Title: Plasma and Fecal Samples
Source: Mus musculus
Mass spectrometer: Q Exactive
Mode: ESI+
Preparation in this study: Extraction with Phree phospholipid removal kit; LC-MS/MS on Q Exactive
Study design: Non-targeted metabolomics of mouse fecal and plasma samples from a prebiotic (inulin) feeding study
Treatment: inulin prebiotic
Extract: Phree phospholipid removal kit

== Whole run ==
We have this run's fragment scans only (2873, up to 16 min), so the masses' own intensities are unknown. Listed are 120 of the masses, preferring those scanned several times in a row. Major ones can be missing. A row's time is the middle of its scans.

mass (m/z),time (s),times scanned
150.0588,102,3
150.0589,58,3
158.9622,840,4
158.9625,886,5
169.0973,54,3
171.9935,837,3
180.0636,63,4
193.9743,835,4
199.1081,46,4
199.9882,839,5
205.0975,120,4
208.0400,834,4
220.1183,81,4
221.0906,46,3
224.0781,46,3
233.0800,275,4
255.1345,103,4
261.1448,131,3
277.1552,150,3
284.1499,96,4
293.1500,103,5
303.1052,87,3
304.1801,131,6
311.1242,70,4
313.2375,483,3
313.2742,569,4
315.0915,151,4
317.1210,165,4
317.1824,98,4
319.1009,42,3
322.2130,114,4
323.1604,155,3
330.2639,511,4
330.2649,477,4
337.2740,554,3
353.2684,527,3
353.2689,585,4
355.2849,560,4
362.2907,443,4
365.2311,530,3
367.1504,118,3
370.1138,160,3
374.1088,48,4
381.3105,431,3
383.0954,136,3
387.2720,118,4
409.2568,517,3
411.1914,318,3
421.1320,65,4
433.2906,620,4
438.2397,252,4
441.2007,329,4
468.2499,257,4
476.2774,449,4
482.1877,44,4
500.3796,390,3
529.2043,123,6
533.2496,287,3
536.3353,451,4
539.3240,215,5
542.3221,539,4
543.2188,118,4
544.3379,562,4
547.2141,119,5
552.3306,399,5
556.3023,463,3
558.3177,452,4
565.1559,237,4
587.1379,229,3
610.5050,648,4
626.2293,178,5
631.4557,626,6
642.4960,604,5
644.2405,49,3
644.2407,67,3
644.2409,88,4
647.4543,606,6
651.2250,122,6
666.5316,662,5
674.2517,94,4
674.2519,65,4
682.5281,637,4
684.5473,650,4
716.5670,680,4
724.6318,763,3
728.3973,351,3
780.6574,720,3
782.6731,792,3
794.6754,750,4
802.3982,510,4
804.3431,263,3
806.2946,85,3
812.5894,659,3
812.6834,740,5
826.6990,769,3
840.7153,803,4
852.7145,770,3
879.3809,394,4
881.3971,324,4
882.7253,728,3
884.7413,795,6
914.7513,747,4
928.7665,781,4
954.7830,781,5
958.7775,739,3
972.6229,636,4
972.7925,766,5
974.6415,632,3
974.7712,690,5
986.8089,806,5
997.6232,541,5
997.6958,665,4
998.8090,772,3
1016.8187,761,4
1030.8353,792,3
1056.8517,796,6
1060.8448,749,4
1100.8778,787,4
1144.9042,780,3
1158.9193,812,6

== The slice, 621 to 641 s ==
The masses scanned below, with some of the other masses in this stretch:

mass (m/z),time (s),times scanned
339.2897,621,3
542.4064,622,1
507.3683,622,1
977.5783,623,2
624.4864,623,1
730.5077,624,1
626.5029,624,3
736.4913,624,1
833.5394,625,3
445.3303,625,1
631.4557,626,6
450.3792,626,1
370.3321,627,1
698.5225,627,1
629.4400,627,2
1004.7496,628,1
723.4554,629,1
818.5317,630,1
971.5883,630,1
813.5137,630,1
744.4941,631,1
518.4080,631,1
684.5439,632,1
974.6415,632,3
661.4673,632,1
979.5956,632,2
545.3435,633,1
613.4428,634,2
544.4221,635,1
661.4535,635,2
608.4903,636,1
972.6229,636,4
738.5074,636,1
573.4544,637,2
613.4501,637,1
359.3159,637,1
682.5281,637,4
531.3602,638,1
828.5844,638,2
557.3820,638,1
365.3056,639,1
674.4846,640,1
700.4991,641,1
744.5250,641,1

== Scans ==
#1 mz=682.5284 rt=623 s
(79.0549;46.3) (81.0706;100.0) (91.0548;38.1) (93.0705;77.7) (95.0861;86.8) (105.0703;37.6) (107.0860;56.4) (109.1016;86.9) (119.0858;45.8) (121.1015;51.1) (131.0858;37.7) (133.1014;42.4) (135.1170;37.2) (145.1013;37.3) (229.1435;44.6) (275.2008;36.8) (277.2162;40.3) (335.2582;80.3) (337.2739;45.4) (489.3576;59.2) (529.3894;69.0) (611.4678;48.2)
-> Fragments with one fitting formula: 145.1013 C11H13+, 135.1170 C10H15+, 133.1014 C10H13+, 131.0858 C10H11+, 121.1015 C9H13+, 119.0858 C9H11+, 109.1016 C8H13+, 107.0860 C8H11+, 105.0703 C8H9+, 95.0861 C7H11+, 93.0705 C7H9+, 91.0548 C7H7+, 81.0706 C6H9+, 79.0549 C6H7+. Often a marker: 91.0548 (benzyl or tropylium); isomers are possible.

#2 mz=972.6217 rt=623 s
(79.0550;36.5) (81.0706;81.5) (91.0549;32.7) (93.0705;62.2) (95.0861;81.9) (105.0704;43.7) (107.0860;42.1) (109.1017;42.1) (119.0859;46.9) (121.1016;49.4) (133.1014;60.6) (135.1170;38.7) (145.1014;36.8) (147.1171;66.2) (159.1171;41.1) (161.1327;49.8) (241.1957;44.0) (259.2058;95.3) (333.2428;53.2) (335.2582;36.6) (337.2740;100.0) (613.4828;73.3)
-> Fragments with one fitting formula: 161.1327 C12H17+, 159.1171 C12H15+, 147.1171 C11H15+, 145.1014 C11H13+, 135.1170 C10H15+, 133.1014 C10H13+, 121.1016 C9H13+, 119.0859 C9H11+, 109.1017 C8H13+, 107.0860 C8H11+, 105.0704 C8H9+, 95.0861 C7H11+, 93.0705 C7H9+, 91.0549 C7H7+, 81.0706 C6H9+, 79.0550 C6H7+. Often a marker: 91.0549 (benzyl or tropylium); isomers are possible.

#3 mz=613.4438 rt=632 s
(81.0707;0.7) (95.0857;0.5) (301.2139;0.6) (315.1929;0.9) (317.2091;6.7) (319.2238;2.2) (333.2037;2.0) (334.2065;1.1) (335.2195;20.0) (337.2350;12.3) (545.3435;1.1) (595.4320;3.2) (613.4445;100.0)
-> Best ion formula, uncertain: C36H62NaO6+. Confidence 0.50.
Assigned peaks:
- m/z 613.4445 C36H62NaO6+ (precursor)
- m/z 595.4320 C36H60NaO5+ (loss of H2O)
- m/z 337.2350 C18H34NaO4+
- m/z 335.2195 C18H32NaO4+
- m/z 333.2037 C18H30NaO4+
- m/z 319.2238 C18H32NaO3+
- m/z 317.2091 C18H30NaO3+
- m/z 315.1929 C18H28NaO3+

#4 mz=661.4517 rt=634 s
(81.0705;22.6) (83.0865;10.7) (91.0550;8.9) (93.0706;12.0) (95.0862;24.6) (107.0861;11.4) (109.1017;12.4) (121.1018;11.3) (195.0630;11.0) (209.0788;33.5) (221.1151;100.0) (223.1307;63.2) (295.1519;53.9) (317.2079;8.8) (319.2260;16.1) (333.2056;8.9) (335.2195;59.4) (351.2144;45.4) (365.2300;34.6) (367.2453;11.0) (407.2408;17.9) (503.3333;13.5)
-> Fragments with one fitting formula: 121.1018 C9H13+, 109.1017 C8H13+, 107.0861 C8H11+, 95.0862 C7H11+, 93.0706 C7H9+, 91.0550 C7H7+, 83.0865 C6H11+, 81.0705 C6H9+.

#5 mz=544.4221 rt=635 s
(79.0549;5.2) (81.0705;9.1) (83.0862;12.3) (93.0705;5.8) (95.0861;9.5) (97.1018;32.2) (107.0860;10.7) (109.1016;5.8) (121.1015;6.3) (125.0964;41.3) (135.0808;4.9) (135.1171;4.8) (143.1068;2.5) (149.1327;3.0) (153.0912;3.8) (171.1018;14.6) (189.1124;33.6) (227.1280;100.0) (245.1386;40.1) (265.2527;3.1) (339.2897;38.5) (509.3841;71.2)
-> Best ion formula, uncertain: C30H58NO7+.
Assigned peaks:
- m/z 509.3841 C30H53O6+ (loss of H2O + NH3)
- m/z 339.2897 C21H39O3+
- m/z 245.1386 C12H21O5+
- m/z 227.1280 C12H19O4+
- m/z 189.1124 C9H17O4+
- m/z 171.1018 C9H15O3+
- m/z 135.1171 C10H15+
- m/z 135.0808 C9H11O+
- m/z 125.0964 C8H13O+
- m/z 121.1015 C9H13+
- m/z 109.1016 C8H13+
- m/z 107.0860 C8H11+
- m/z 97.1018 C7H13+
- m/z 95.0861 C7H11+
- m/z 93.0705 C7H9+
- m/z 83.0862 C6H11+
- m/z 81.0705 C6H9+
- m/z 79.0549 C6H7+

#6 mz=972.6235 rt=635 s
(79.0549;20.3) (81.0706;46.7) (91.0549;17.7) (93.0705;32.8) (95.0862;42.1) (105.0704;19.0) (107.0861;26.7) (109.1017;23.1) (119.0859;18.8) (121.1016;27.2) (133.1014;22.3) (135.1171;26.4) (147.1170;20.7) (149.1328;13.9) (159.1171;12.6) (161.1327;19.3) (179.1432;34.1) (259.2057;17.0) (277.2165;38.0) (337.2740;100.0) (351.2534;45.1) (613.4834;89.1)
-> Fragments with one fitting formula: 161.1327 C12H17+, 159.1171 C12H15+, 149.1328 C11H17+, 147.1170 C11H15+, 135.1171 C10H15+, 133.1014 C10H13+, 121.1016 C9H13+, 119.0859 C9H11+, 109.1017 C8H13+, 107.0861 C8H11+, 105.0704 C8H9+, 95.0862 C7H11+, 93.0705 C7H9+, 91.0549 C7H7+, 81.0706 C6H9+, 79.0549 C6H7+. Often a marker: 91.0549 (benzyl or tropylium); isomers are possible.

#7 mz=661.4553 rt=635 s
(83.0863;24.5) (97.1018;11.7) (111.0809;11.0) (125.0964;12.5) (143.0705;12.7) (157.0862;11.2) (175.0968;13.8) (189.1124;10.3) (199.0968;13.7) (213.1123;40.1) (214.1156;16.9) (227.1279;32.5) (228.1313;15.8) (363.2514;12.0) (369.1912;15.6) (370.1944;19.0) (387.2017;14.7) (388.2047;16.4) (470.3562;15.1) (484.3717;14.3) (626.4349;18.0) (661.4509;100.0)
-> Fragments with one fitting formula: 125.0964 C8H13O+, 111.0809 C7H11O+, 97.1018 C7H13+, 83.0863 C6H11+.

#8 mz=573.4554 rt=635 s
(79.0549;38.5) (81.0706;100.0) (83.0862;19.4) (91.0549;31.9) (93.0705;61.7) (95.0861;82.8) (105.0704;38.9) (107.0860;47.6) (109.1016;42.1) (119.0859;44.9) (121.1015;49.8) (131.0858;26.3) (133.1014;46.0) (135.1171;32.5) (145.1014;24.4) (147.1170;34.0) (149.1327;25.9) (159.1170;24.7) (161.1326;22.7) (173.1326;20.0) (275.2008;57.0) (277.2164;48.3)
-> Fragments with one fitting formula: 173.1326 C13H17+, 161.1326 C12H17+, 159.1170 C12H15+, 149.1327 C11H17+, 147.1170 C11H15+, 145.1014 C11H13+, 135.1171 C10H15+, 133.1014 C10H13+, 131.0858 C10H11+, 121.1015 C9H13+, 119.0859 C9H11+, 109.1016 C8H13+, 107.0860 C8H11+, 105.0704 C8H9+, 95.0861 C7H11+, 93.0705 C7H9+, 91.0549 C7H7+, 83.0862 C6H11+, 81.0706 C6H9+, 79.0549 C6H7+. Often a marker: 91.0549 (benzyl or tropylium); isomers are possible. Ranked ion formulas (unconfirmed): C33H65O5S+ 0.12.

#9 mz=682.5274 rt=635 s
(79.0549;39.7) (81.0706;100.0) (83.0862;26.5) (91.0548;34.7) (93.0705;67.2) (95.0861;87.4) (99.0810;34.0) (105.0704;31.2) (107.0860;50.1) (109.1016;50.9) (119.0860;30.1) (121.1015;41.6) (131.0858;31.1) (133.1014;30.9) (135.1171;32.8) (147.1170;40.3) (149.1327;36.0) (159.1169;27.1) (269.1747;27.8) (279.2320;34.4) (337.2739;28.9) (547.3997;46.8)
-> Ranked ion formulas (unconfirmed): C39H72NO8+ 0.64. Top candidate: [M+H]+ of C39H71NO8. Under C39H72NO8+: assigned ions: 337.2739 C21H37O3+, 279.2320 C18H31O2+, 269.1747 C15H25O4+, 159.1169 C12H15+, 149.1327 C11H17+, 147.1170 C11H15+, 135.1171 C10H15+, 133.1014 C10H13+, 131.0858 C10H11+, 121.1015 C9H13+, 119.0860 C9H11+, 109.1016 C8H13+, 107.0860 C8H11+, 105.0704 C8H9+, 99.0810 C6H11O+, 95.0861 C7H11+, 93.0705 C7H9+, 91.0548 C7H7+, 83.0862 C6H11+, 81.0706 C6H9+, 79.0549 C6H7+.

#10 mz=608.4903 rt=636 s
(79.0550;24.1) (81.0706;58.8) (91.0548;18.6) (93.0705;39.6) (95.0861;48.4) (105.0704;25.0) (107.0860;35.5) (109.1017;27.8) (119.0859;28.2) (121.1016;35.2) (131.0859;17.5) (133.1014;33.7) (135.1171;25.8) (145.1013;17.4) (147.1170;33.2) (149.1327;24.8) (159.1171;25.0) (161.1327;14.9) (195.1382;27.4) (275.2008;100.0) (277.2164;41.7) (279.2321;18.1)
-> Best ion formula, uncertain: C36H66NO6+.
Assigned peaks:
- m/z 279.2321 C18H31O2+
- m/z 277.2164 C18H29O2+
- m/z 275.2008 C18H27O2+
- m/z 195.1382 C12H19O2+
- m/z 161.1327 C12H17+
- m/z 159.1171 C12H15+
- m/z 149.1327 C11H17+
- m/z 147.1170 C11H15+
- m/z 145.1013 C11H13+
- m/z 135.1171 C10H15+
- m/z 133.1014 C10H13+
- m/z 131.0859 C10H11+
- m/z 121.1016 C9H13+
- m/z 119.0859 C9H11+
- m/z 109.1017 C8H13+
- m/z 107.0860 C8H11+
- m/z 105.0704 C8H9+
- m/z 95.0861 C7H11+
- m/z 93.0705 C7H9+
- m/z 91.0548 C7H7+
- m/z 81.0706 C6H9+
- m/z 79.0550 C6H7+

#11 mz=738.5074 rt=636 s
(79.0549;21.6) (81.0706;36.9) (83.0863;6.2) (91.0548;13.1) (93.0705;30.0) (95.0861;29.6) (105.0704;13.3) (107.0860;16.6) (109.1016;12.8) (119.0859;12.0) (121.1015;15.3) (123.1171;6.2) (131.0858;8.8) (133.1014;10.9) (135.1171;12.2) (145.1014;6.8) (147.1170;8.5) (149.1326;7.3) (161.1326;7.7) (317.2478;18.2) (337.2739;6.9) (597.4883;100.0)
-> PE 36:5, C41H72NO8P, [M+H]+; phosphatidylethanolamine by its class-specific fragments.
Assigned peaks:
- m/z 597.4883 C39H65O4+ (loss of C2H8NO4P)
- m/z 337.2739 C21H37O3+
- m/z 317.2478 C21H33O2+
- m/z 161.1326 C12H17+
- m/z 149.1326 C11H17+
- m/z 147.1170 C11H15+
- m/z 145.1014 C11H13+
- m/z 135.1171 C10H15+
- m/z 133.1014 C10H13+
- m/z 131.0858 C10H11+
- m/z 123.1171 C9H15+
- m/z 121.1015 C9H13+
- m/z 119.0859 C9H11+
- m/z 109.1016 C8H13+
- m/z 107.0860 C8H11+
- m/z 105.0704 C8H9+
- m/z 95.0861 C7H11+
- m/z 93.0705 C7H9+
- m/z 91.0548 C7H7+
- m/z 83.0863 C6H11+
- m/z 81.0706 C6H9+
- m/z 79.0549 C6H7+

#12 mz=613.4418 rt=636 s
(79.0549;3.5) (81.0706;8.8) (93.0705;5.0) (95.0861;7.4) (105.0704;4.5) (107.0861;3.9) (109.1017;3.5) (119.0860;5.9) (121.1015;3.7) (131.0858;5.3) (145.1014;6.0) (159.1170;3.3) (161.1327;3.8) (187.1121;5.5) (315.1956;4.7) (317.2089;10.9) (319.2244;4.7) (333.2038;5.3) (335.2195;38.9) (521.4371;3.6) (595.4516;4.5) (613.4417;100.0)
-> Fragments with one fitting formula: 161.1327 C12H17+, 159.1170 C12H15+, 145.1014 C11H13+, 131.0858 C10H11+, 121.1015 C9H13+, 119.0860 C9H11+, 109.1017 C8H13+, 107.0861 C8H11+, 105.0704 C8H9+, 95.0861 C7H11+, 93.0705 C7H9+, 81.0706 C6H9+, 79.0549 C6H7+. Ranked ion formulas (unconfirmed): C33H61N2O8+ 0.13.

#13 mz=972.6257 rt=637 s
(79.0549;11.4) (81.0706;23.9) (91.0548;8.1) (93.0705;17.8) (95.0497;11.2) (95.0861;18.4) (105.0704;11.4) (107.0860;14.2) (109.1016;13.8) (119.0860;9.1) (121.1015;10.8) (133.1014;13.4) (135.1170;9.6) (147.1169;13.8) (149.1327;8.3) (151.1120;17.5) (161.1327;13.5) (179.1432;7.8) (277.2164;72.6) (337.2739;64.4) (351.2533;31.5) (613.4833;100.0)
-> Fragments with one fitting formula: 161.1327 C12H17+, 149.1327 C11H17+, 147.1169 C11H15+, 135.1170 C10H15+, 133.1014 C10H13+, 121.1015 C9H13+, 119.0860 C9H11+, 109.1016 C8H13+, 107.0860 C8H11+, 105.0704 C8H9+, 95.0861 C7H11+, 95.0497 C6H7O+, 93.0705 C7H9+, 91.0548 C7H7+, 81.0706 C6H9+, 79.0549 C6H7+.

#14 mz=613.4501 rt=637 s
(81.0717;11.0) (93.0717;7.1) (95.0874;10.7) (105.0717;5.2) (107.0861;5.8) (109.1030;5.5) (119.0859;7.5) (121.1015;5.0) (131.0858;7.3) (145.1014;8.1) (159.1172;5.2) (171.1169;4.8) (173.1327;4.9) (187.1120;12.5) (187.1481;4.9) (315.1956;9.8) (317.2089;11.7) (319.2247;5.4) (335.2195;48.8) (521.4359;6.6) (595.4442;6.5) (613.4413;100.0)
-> Fragments with one fitting formula: 173.1327 C13H17+, 171.1169 C13H15+, 159.1172 C12H15+, 145.1014 C11H13+, 131.0858 C10H11+, 121.1015 C9H13+, 119.0859 C9H11+, 107.0861 C8H11+.

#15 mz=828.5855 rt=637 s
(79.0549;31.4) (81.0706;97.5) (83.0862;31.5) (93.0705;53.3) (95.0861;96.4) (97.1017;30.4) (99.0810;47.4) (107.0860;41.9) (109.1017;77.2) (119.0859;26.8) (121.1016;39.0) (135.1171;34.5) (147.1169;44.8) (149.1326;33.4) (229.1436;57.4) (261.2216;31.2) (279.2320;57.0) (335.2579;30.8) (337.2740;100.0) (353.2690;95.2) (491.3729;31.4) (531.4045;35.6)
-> Fragments with one fitting formula: 149.1326 C11H17+, 147.1169 C11H15+, 135.1171 C10H15+, 121.1016 C9H13+, 119.0859 C9H11+, 109.1017 C8H13+, 107.0860 C8H11+, 99.0810 C6H11O+, 97.1017 C7H13+, 95.0861 C7H11+, 93.0705 C7H9+, 83.0862 C6H11+, 81.0706 C6H9+, 79.0549 C6H7+.

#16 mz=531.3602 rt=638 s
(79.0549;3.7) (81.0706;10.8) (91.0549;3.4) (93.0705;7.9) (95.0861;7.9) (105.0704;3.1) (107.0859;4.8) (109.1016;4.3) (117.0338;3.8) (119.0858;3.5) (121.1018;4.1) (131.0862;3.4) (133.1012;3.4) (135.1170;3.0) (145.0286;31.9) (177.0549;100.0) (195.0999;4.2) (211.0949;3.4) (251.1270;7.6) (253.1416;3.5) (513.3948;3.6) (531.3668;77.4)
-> Fragments with one fitting formula: 95.0861 C7H11+, 93.0705 C7H9+, 81.0706 C6H9+.

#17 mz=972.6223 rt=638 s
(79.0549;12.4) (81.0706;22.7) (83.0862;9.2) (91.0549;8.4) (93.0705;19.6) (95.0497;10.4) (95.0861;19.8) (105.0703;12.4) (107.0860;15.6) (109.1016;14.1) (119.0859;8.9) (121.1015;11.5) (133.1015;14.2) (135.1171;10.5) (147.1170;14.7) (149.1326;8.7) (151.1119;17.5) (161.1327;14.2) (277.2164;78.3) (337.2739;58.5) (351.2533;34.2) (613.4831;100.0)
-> Fragments with one fitting formula: 161.1327 C12H17+, 149.1326 C11H17+, 147.1170 C11H15+, 135.1171 C10H15+, 133.1015 C10H13+, 121.1015 C9H13+, 119.0859 C9H11+, 109.1016 C8H13+, 107.0860 C8H11+, 105.0703 C8H9+, 95.0861 C7H11+, 95.0497 C6H7O+, 93.0705 C7H9+, 91.0549 C7H7+, 83.0862 C6H11+, 81.0706 C6H9+, 79.0549 C6H7+.

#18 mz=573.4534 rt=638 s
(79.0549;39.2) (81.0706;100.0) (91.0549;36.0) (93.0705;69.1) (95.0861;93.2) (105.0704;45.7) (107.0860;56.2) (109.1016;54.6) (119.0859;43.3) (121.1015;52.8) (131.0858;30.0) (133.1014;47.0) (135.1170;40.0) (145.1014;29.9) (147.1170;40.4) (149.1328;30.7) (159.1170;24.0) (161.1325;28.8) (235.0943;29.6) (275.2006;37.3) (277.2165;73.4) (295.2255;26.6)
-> Level 4: C36H60O5 | [M+H]+.
Assigned peaks:
- m/z 277.2165 C18H29O2+
- m/z 275.2006 C18H27O2+
- m/z 161.1325 C12H17+
- m/z 159.1170 C12H15+
- m/z 149.1328 C11H17+
- m/z 147.1170 C11H15+
- m/z 145.1014 C11H13+
- m/z 135.1170 C10H15+
- m/z 133.1014 C10H13+
- m/z 131.0858 C10H11+
- m/z 121.1015 C9H13+
- m/z 119.0859 C9H11+
- m/z 109.1016 C8H13+
- m/z 107.0860 C8H11+
- m/z 105.0704 C8H9+
- m/z 95.0861 C7H11+
- m/z 93.0705 C7H9+
- m/z 91.0549 C7H7+
- m/z 81.0706 C6H9+
- m/z 79.0549 C6H7+

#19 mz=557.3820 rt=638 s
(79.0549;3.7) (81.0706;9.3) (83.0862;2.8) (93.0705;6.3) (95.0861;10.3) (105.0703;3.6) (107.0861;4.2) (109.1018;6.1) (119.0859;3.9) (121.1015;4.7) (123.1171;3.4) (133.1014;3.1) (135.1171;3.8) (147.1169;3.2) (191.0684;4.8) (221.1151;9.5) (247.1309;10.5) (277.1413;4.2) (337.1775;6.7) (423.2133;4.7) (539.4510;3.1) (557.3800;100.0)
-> Fragments with one fitting formula: 147.1169 C11H15+, 135.1171 C10H15+, 133.1014 C10H13+, 123.1171 C9H15+, 121.1015 C9H13+, 119.0859 C9H11+, 109.1018 C8H13+, 107.0861 C8H11+, 105.0703 C8H9+, 95.0861 C7H11+, 93.0705 C7H9+, 83.0862 C6H11+, 81.0706 C6H9+, 79.0549 C6H7+. Ranked ion formulas (unconfirmed): C32H54NaO6+ 0.15.

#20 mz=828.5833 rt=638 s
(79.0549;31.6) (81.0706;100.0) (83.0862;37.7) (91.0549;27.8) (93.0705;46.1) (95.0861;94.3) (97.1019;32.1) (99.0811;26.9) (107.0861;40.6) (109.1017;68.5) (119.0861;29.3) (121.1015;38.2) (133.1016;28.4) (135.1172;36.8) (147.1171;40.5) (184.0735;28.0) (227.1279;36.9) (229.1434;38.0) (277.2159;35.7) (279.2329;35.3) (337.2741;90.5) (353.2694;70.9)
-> Fragments with one fitting formula: 147.1171 C11H15+, 135.1172 C10H15+, 133.1016 C10H13+, 121.1015 C9H13+, 119.0861 C9H11+, 109.1017 C8H13+, 107.0861 C8H11+, 99.0811 C6H11O+, 97.1019 C7H13+, 95.0861 C7H11+, 93.0705 C7H9+, 91.0549 C7H7+, 83.0862 C6H11+, 81.0706 C6H9+, 79.0549 C6H7+. Often a marker: 91.0549 (benzyl or tropylium); isomers are possible.

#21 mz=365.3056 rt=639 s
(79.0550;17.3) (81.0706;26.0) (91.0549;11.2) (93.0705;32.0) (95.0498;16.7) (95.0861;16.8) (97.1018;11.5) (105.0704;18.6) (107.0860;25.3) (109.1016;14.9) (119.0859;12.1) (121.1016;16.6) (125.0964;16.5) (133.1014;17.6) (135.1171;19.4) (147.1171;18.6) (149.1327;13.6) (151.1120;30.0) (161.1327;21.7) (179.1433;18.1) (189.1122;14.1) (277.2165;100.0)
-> Best ion formula, uncertain: C23H41O3+. Confidence 0.69.
Assigned peaks:
- m/z 277.2165 C18H29O2+ (loss of C5H12O)
- m/z 179.1433 C12H19O+ (loss of C11H22O2)
- m/z 161.1327 C12H17+
- m/z 151.1120 C10H15O+
- m/z 149.1327 C11H17+
- m/z 147.1171 C11H15+
- m/z 135.1171 C10H15+
- m/z 133.1014 C10H13+
- m/z 125.0964 C8H13O+
- m/z 121.1016 C9H13+
- m/z 119.0859 C9H11+
- m/z 109.1016 C8H13+
- m/z 107.0860 C8H11+
- m/z 105.0704 C8H9+
- m/z 97.1018 C7H13+
- m/z 95.0861 C7H11+
- m/z 95.0498 C6H7O+
- m/z 93.0705 C7H9+
- m/z 91.0549 C7H7+
- m/z 81.0706 C6H9+
- m/z 79.0550 C6H7+

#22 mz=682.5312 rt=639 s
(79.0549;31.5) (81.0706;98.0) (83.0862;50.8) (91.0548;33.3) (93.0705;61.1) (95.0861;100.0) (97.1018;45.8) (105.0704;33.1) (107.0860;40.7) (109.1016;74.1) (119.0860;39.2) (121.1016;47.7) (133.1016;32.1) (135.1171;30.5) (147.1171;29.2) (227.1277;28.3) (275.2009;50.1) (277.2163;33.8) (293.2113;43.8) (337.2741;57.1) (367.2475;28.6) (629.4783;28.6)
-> Fragments with one fitting formula: 147.1171 C11H15+, 135.1171 C10H15+, 133.1016 C10H13+, 121.1016 C9H13+, 119.0860 C9H11+, 109.1016 C8H13+, 107.0860 C8H11+, 105.0704 C8H9+, 97.1018 C7H13+, 95.0861 C7H11+, 93.0705 C7H9+, 91.0548 C7H7+, 83.0862 C6H11+, 81.0706 C6H9+, 79.0549 C6H7+. Often a marker: 91.0548 (benzyl or tropylium); isomers are possible.

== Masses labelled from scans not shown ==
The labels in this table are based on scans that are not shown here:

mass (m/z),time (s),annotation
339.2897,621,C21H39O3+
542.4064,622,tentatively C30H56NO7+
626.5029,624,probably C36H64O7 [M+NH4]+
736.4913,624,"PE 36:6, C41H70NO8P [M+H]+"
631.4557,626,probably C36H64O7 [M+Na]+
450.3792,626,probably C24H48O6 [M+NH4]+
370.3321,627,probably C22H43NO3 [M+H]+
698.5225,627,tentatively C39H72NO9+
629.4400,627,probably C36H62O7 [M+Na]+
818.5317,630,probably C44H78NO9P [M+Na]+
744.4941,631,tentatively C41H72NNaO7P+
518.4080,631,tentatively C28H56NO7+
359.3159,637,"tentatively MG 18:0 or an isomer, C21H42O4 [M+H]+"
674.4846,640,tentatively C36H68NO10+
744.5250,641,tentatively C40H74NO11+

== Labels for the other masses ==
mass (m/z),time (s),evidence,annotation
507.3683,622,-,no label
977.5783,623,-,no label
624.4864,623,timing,probably [M+NH4]+ of the molecule that gives 629.4400 (C36H62O7)
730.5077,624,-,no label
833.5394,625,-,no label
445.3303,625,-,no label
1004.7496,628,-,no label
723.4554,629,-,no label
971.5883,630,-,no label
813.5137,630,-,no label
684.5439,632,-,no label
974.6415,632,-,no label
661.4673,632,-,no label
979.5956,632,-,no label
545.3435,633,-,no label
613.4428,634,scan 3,tentatively C36H62NaO6+
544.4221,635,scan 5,tentatively C30H58NO7+
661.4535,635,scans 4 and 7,no label
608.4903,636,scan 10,tentatively C36H66NO6+
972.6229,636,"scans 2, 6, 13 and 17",no label
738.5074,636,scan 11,"PE 36:5, C41H72NO8P [M+H]+"
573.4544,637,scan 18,probably C36H60O5 [M+H]+
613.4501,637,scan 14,no label
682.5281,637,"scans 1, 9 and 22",no label
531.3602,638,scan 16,no label
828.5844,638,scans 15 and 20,no label
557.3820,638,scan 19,no label
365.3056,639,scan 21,tentatively C23H41O3+
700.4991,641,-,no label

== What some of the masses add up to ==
- At 627 s, 2 masses probably come from one molecule, C36H62O7: 629.4400 [M+Na]+ and 624.4864 [M+NH4]+.